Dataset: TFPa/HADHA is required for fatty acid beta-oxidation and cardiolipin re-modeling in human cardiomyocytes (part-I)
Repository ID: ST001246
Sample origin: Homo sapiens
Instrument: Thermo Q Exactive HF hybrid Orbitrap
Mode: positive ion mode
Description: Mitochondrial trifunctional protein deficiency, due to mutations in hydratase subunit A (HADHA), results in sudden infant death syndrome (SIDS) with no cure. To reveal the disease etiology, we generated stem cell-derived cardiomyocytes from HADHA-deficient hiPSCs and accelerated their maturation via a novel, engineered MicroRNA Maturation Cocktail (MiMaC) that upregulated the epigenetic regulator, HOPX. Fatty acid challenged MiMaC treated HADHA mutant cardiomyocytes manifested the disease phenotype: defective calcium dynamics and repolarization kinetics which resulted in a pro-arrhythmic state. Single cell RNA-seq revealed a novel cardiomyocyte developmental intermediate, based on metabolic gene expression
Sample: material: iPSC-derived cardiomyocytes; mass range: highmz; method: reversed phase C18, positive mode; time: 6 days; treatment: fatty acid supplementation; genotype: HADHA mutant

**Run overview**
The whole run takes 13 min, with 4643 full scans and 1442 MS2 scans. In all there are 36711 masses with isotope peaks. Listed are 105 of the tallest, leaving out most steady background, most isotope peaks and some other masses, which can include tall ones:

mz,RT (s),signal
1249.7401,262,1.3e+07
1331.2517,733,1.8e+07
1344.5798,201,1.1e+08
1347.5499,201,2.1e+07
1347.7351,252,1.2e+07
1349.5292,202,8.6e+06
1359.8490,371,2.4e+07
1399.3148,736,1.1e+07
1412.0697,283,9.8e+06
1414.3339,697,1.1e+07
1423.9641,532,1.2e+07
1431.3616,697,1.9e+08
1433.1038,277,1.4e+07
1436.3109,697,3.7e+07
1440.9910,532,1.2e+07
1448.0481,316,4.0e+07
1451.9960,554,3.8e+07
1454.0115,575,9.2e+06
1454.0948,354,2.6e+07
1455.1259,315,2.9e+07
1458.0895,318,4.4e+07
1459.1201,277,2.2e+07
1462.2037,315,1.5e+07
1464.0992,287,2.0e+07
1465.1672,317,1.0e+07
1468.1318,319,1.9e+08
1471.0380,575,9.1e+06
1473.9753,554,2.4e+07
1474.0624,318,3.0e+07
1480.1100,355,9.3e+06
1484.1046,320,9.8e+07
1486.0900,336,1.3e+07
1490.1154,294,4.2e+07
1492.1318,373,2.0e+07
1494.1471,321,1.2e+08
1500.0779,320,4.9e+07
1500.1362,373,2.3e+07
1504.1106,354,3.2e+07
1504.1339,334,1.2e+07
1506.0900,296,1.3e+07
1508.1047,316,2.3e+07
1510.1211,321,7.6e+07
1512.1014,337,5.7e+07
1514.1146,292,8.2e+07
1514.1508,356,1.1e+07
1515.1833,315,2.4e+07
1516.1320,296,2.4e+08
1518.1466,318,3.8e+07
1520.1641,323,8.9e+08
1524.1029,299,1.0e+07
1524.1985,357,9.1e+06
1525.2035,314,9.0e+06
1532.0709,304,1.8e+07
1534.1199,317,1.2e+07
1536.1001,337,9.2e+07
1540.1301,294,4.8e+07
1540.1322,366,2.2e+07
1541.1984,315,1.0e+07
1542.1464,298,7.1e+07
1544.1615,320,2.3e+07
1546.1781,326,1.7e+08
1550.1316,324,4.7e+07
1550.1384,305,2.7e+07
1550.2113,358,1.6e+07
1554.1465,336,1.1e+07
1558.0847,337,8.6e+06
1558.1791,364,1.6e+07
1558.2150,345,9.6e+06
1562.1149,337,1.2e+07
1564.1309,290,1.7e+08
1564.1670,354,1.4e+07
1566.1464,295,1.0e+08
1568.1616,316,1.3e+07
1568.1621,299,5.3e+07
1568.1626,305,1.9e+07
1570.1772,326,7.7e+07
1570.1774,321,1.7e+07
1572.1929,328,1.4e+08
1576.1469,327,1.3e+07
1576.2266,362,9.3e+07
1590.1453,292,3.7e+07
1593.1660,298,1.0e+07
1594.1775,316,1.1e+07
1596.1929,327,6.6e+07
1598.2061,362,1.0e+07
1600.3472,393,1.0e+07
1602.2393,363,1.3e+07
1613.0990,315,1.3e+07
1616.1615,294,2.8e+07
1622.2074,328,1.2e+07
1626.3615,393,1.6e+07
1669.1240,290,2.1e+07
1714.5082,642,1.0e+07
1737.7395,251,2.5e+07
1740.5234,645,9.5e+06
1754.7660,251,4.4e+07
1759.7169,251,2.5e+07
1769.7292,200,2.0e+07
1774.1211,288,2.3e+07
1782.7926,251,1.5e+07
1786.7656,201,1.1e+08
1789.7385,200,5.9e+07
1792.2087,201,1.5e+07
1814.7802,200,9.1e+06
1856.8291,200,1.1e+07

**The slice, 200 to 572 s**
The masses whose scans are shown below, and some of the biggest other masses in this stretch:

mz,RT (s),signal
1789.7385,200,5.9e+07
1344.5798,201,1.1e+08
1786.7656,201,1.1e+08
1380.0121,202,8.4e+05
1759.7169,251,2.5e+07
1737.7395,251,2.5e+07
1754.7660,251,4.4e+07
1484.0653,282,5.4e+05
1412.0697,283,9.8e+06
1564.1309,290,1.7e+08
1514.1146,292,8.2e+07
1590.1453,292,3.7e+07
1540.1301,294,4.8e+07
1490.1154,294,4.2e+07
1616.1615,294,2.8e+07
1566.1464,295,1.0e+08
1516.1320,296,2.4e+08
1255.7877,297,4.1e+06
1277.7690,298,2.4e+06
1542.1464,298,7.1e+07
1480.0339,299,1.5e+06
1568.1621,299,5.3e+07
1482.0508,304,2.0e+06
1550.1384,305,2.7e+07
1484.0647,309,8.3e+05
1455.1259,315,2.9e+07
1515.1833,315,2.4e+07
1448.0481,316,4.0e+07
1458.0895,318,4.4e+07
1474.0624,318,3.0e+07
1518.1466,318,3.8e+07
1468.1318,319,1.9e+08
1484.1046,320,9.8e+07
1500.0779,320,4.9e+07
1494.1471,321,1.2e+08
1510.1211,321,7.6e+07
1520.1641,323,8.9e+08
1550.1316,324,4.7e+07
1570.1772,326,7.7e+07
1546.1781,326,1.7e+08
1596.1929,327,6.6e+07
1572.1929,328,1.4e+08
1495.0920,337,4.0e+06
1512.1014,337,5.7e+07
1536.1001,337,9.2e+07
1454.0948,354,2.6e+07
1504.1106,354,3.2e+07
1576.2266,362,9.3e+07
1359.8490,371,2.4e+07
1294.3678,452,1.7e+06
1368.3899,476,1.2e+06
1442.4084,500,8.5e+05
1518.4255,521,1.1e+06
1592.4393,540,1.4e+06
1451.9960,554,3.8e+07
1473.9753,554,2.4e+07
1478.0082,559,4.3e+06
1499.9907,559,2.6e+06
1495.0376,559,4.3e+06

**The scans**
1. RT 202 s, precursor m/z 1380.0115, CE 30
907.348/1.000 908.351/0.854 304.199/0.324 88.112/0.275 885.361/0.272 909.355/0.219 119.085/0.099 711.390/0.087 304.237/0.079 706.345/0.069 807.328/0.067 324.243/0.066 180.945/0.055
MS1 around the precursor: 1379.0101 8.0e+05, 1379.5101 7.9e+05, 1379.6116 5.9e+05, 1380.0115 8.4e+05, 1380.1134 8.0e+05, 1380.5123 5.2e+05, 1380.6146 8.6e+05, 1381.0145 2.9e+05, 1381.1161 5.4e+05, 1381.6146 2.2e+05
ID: By mass alone: 119.085 C9H11+, 88.112 C5H14N+. The spectrum may be mixed.

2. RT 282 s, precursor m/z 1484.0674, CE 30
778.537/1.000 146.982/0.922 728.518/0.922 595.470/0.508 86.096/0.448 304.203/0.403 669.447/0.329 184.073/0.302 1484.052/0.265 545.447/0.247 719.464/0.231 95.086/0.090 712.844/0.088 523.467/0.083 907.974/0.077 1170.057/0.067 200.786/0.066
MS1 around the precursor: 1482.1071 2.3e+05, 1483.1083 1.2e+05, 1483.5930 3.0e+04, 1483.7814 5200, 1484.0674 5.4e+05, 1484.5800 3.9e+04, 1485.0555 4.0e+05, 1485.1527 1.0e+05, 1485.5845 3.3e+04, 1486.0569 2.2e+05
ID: By mass alone: 95.086 C7H11+, 86.096 C5H12N+.

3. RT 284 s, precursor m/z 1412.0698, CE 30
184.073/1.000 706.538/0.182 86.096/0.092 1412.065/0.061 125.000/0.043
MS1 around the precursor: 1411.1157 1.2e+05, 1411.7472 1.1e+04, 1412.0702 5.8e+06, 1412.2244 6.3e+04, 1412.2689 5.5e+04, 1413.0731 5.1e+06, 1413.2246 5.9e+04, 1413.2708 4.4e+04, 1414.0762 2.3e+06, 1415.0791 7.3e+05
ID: Tentative composition C76H153N2O16P2+.
Fragment ions: 86.096 = C5H12N+; 125.000 = C2H6O4P+; 184.073 = C5H15NO4P+; 1412.065 = C76H153N2O16P2+ (precursor)

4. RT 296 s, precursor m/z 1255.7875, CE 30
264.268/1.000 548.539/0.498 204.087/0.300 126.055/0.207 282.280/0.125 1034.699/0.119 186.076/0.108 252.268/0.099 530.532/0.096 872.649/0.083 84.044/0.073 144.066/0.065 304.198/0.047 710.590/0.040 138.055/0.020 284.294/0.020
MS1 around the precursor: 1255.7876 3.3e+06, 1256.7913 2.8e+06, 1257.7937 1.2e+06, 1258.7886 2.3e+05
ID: Tentatively GA1 d18:1/18:0, CCCCCCCCCCCCCC=CC(O)C(COC1OC(CO)C(OC2OC(CO)C(OC3OC(CO)C(O)C(OC4OC(CO)C(O)C(O)C4O)C3NC(C)=O)C(O)C2O)C(O)C1O)NC(=O)CCCCCCCCCCCCCCCCC or a related isomer (C62H114N2O23, [M+H]+).
Fragment ions: 84.044 = C4H6NO+; 126.055 = C6H8NO2+; 144.066 = C6H10NO3+; 186.076 = C8H12NO4+; 204.087 = C8H14NO5+; 252.268 = C17H34N+; 264.268 = C18H34N+; 282.280 = C18H36NO+; 872.649 = C48H90NO12+; 1034.699 = C54H100NO17+

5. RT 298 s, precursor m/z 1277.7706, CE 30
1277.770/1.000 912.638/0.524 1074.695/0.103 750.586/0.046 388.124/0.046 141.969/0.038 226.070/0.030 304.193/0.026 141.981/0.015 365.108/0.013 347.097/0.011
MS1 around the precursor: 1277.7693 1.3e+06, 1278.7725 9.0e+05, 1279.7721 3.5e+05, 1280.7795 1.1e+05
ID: Tentatively CCCCCCCCCCCCCC=CC(O)C(COC1OC(CO)C(OC2OC(CO)C(OC3OC(CO)C(O)C(O)C3NC(C)=O)C(OC3OC(CO)C(O)C(O)C3O)C2O)C(O)C1O)NC(=O)CCCCCCCCCCCCCCCCC or a related isomer (C62H114N2O23, [M+Na]+).
Fragment ions: 226.070 = C10H12NO5+; 388.124 = C16H22NO10+; 1277.770 = C62H114N2NaO23+ (precursor)

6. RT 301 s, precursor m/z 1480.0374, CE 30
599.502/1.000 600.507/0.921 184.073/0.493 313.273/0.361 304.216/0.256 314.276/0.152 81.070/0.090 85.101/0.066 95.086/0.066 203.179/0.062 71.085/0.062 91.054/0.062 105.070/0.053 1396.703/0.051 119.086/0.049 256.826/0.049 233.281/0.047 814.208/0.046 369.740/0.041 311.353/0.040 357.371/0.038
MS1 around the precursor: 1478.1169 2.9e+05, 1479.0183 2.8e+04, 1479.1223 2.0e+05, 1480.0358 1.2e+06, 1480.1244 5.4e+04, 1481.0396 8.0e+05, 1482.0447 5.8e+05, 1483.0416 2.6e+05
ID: By mass alone: 105.070 C8H9+, 95.086 C7H11+, 91.054 C7H7+, 85.101 C6H13+, 81.070 C6H9+, 71.085 C5H11+.

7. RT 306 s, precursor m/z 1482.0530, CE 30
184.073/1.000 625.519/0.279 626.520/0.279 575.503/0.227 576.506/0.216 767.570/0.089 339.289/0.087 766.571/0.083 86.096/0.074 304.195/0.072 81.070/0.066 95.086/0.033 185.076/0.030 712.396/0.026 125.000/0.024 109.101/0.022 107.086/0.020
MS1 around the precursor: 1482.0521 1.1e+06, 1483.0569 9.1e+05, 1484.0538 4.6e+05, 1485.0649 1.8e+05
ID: By mass alone: 86.096 C5H12N+, 81.070 C6H9+.

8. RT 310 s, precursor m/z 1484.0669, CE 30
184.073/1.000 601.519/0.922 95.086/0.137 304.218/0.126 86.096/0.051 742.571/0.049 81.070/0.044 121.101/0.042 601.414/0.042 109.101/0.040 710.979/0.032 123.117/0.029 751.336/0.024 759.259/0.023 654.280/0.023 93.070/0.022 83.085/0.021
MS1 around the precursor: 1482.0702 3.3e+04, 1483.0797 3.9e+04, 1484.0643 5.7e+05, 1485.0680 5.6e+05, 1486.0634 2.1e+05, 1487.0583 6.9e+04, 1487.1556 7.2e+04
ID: By mass alone: 95.086 C7H11+, 86.096 C5H12N+.

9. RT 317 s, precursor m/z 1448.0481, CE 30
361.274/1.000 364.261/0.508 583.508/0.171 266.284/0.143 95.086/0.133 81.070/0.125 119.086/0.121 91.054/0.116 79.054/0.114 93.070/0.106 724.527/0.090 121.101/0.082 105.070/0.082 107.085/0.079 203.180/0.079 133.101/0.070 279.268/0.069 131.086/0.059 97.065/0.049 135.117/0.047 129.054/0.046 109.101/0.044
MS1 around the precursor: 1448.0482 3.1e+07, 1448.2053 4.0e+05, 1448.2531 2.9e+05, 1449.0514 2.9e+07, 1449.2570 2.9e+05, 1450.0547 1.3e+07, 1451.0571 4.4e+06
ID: By mass alone: 133.101 C10H13+, 131.086 C10H11+, 121.101 C9H13+, 119.086 C9H11+, 107.085 C8H11+, 105.070 C8H9+, 95.086 C7H11+, 93.070 C7H9+, 91.054 C7H7+, 81.070 C6H9+, 79.054 C6H7+.

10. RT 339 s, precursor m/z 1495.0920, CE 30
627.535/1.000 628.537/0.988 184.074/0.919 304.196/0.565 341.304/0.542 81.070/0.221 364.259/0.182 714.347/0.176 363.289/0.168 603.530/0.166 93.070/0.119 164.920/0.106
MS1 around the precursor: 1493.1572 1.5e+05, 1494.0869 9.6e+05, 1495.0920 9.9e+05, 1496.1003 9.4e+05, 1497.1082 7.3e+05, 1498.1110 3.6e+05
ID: By mass alone: 93.070 C7H9+, 81.070 C6H9+.

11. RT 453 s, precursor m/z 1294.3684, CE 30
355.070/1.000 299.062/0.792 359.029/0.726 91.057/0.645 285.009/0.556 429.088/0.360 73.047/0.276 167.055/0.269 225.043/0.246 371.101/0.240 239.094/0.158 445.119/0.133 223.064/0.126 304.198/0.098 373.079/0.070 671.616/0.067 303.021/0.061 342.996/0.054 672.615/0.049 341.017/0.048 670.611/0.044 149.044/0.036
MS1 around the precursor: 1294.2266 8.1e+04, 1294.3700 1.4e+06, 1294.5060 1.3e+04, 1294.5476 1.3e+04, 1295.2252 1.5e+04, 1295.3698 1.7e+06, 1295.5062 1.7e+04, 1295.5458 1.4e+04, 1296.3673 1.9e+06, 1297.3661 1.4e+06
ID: Likely siloxane background ion.

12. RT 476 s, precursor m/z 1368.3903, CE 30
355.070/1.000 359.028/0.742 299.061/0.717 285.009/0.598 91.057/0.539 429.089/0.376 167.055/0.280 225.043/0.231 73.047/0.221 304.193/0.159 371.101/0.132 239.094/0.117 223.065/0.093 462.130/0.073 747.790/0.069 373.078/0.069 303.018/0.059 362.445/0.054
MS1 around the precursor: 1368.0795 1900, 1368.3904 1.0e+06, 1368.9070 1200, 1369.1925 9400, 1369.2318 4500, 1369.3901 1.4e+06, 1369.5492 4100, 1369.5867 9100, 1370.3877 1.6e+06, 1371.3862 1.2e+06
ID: Likely siloxane background ion.

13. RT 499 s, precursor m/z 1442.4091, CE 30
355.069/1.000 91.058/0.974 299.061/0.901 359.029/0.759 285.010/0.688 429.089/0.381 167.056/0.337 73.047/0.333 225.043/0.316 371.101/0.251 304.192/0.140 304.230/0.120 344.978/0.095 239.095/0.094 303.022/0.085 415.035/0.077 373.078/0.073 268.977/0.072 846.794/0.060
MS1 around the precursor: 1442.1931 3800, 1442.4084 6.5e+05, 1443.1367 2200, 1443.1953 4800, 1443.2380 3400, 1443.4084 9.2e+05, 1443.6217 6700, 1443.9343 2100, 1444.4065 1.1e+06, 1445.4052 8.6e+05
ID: Likely siloxane background ion.

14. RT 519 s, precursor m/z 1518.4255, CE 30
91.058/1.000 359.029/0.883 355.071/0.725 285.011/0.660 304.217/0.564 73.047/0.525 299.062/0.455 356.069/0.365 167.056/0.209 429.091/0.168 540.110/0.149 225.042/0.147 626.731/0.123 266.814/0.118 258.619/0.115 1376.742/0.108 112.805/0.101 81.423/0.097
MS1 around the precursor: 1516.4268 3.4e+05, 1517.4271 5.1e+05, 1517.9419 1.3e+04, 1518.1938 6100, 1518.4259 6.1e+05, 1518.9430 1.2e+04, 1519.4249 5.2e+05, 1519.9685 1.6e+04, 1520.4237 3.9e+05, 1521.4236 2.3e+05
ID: Likely siloxane background ion.

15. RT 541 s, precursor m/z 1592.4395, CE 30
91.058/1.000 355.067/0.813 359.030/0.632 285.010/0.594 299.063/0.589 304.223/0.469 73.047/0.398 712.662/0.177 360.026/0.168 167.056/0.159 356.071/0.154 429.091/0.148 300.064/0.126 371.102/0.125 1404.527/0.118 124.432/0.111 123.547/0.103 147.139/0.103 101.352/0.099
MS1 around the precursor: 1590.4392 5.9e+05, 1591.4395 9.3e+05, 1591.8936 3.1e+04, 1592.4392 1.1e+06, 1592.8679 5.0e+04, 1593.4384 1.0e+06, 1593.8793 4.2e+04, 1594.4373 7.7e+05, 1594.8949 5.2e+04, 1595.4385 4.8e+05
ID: Likely siloxane background ion.

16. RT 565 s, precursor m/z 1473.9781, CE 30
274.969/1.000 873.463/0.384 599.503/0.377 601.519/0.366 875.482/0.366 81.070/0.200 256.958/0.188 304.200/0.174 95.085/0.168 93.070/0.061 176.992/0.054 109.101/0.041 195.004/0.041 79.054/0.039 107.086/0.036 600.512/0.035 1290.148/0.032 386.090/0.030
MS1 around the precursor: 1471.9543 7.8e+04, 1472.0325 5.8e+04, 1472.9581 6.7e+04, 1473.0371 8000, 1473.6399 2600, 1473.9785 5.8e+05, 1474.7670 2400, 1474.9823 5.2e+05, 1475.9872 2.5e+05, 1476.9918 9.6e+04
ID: Likely the lipid CL 72:7 (C81H144O17P2, [M+Na]+).
Fragment ions: 81.070 = C6H9+; 93.070 = C7H9+; 95.085 = C7H11+; 109.101 = C8H13+; 176.992 = C3H7NaO5P+; 195.004 = C3H9NaO6P+; 256.958 = C3H8NaO8P2+; 274.969 = C3H10NaO9P2+

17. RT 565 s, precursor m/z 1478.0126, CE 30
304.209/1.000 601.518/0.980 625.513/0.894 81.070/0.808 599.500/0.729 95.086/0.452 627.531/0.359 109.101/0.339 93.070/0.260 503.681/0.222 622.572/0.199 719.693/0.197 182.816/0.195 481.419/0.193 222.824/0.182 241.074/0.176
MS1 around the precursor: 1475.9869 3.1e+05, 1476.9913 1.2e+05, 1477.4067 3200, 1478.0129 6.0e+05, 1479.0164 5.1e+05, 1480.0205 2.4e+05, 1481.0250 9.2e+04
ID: Tentative composition C83H147O17P2+. A better scan would help confirm this. Much of the strong signal is not assigned to this ion.

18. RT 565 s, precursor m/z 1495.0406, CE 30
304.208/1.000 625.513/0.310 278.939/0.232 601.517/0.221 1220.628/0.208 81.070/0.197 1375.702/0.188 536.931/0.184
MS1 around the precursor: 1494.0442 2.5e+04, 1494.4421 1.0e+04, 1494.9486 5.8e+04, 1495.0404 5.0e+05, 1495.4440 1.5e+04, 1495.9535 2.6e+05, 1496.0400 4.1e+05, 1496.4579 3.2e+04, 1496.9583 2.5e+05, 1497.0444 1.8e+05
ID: Tentatively the lipid CL 74:8 (C83H146O17P2, [M+NH4]+). A better scan would help confirm this.
Fragment ions: 81.070 = C6H9+

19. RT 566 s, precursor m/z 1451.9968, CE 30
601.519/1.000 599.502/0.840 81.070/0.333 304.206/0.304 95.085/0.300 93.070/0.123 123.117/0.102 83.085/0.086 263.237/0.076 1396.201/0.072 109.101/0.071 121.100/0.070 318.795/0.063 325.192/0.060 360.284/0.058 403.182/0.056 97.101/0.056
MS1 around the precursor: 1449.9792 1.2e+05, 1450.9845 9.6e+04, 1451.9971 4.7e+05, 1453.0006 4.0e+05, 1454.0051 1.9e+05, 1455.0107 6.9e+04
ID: Elutes with scan 16, and the two masses fit one molecule, C81H144O17P2, as [M+Na]+ there and [M+H]+ here. The ion is then C81H145O17P2+.

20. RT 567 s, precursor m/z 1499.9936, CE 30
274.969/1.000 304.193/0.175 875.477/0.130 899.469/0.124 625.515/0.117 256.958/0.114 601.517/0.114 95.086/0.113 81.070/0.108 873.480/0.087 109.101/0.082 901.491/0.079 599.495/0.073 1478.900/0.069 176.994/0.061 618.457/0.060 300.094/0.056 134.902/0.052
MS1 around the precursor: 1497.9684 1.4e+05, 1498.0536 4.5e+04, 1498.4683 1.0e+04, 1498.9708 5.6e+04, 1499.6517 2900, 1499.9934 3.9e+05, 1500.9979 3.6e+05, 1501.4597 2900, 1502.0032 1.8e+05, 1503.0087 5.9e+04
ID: Comes out with scan 18, and the two masses fit one molecule, C83H146O17P2, as [M+NH4]+ there and [M+Na]+ here. That would make the ion C83H146NaO17P2+.
Fragment ions: 81.070 = C6H9+; 95.086 = C7H11+; 109.101 = C8H13+; 256.958 = C3H8NaO8P2+; 274.969 = C3H10NaO9P2+

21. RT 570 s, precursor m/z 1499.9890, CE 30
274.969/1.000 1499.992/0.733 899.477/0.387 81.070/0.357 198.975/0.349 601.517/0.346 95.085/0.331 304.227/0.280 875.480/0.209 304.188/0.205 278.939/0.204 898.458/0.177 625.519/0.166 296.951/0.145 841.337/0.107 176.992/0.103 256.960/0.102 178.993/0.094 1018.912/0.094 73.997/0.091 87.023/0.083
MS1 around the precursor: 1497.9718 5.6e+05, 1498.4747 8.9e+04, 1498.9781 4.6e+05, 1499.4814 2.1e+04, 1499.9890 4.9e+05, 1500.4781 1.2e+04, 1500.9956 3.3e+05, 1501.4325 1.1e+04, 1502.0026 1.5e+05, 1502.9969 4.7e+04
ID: Appears at about the same time as scan 18, and together they fit one molecule, C83H146O17P2, as [M+NH4]+ there and [M+Na]+ here. So this ion is probably C83H146NaO17P2+.
Fragment ions: 81.070 = C6H9+; 95.085 = C7H11+; 176.992 = C3H7NaO5P+; 274.969 = C3H10NaO9P2+; 1499.992 = C83H146NaO17P2+ (precursor)

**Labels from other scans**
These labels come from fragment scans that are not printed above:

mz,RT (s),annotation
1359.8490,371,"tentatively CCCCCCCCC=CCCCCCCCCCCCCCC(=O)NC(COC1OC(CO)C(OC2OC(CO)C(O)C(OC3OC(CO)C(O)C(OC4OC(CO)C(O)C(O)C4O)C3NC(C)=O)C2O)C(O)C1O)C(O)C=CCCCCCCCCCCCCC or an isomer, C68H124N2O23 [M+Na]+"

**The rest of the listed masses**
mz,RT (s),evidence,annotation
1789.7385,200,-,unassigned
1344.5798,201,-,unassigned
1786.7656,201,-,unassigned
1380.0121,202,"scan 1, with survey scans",probably an isotope peak of 1378.5107
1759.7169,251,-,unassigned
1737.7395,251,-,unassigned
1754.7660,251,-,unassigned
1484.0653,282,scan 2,unassigned
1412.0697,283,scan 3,tentatively C76H153N2O16P2+
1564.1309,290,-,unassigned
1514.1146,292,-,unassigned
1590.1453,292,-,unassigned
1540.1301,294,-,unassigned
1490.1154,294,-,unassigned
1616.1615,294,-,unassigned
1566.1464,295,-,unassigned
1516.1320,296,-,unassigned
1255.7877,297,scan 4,"tentatively GA1 d18:1/18:0 or an isomer, C62H114N2O23 [M+H]+"
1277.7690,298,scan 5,"tentatively CCCCCCCCCCCCCC=CC(O)C(COC1OC(CO)C(OC2OC(CO)C(OC3OC(CO)C(O)C(O)C3NC(C)=O)C(OC3OC(CO)C(O)C(O)C3O)C2O)C(O)C1O)NC(=O)CCCCCCCCCCCCCCCCC or an isomer, C62H114N2O23 [M+Na]+"
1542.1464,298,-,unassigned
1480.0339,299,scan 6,unassigned
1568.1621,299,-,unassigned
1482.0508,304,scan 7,unassigned
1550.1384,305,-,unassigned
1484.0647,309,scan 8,unassigned
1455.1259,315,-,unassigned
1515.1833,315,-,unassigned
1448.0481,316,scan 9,unassigned
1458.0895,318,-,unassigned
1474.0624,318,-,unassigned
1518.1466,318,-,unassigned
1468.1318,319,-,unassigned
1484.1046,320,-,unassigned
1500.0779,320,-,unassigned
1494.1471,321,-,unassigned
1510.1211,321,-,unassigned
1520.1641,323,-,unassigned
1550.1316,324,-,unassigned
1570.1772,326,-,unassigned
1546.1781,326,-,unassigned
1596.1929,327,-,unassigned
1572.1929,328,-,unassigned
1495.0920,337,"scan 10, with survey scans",probably an isotope peak of 1494.0874
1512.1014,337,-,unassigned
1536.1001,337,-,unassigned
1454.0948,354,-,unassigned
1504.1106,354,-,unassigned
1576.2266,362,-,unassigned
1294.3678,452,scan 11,probably a siloxane background ion
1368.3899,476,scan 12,probably a siloxane background ion
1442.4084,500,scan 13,probably a siloxane background ion
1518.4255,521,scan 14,probably a siloxane background ion
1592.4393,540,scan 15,probably a siloxane background ion
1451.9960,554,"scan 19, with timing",probably [M+H]+ of the molecule that gives 1473.9753 (likely CL 72:7)
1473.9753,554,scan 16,"likely CL 72:7, C81H144O17P2 [M+Na]+"
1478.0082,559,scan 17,tentatively C83H147O17P2+ (the spectrum may be mixed)
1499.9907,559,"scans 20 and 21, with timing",probably [M+Na]+ of the molecule that gives 1495.0376 (tentatively CL 74:8)
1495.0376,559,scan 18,"tentatively CL 74:8, C83H146O17P2 [M+NH4]+"

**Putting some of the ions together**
- At 554 s, 2 masses probably come from one molecule, likely CL 72:7 (C81H144O17P2): 1473.9753 [M+Na]+ and 1451.9960 [M+H]+.
- At 559 s, 2 masses probably come from one molecule, tentatively CL 74:8 (C83H146O17P2): 1495.0376 [M+NH4]+ and 1499.9907 [M+Na]+.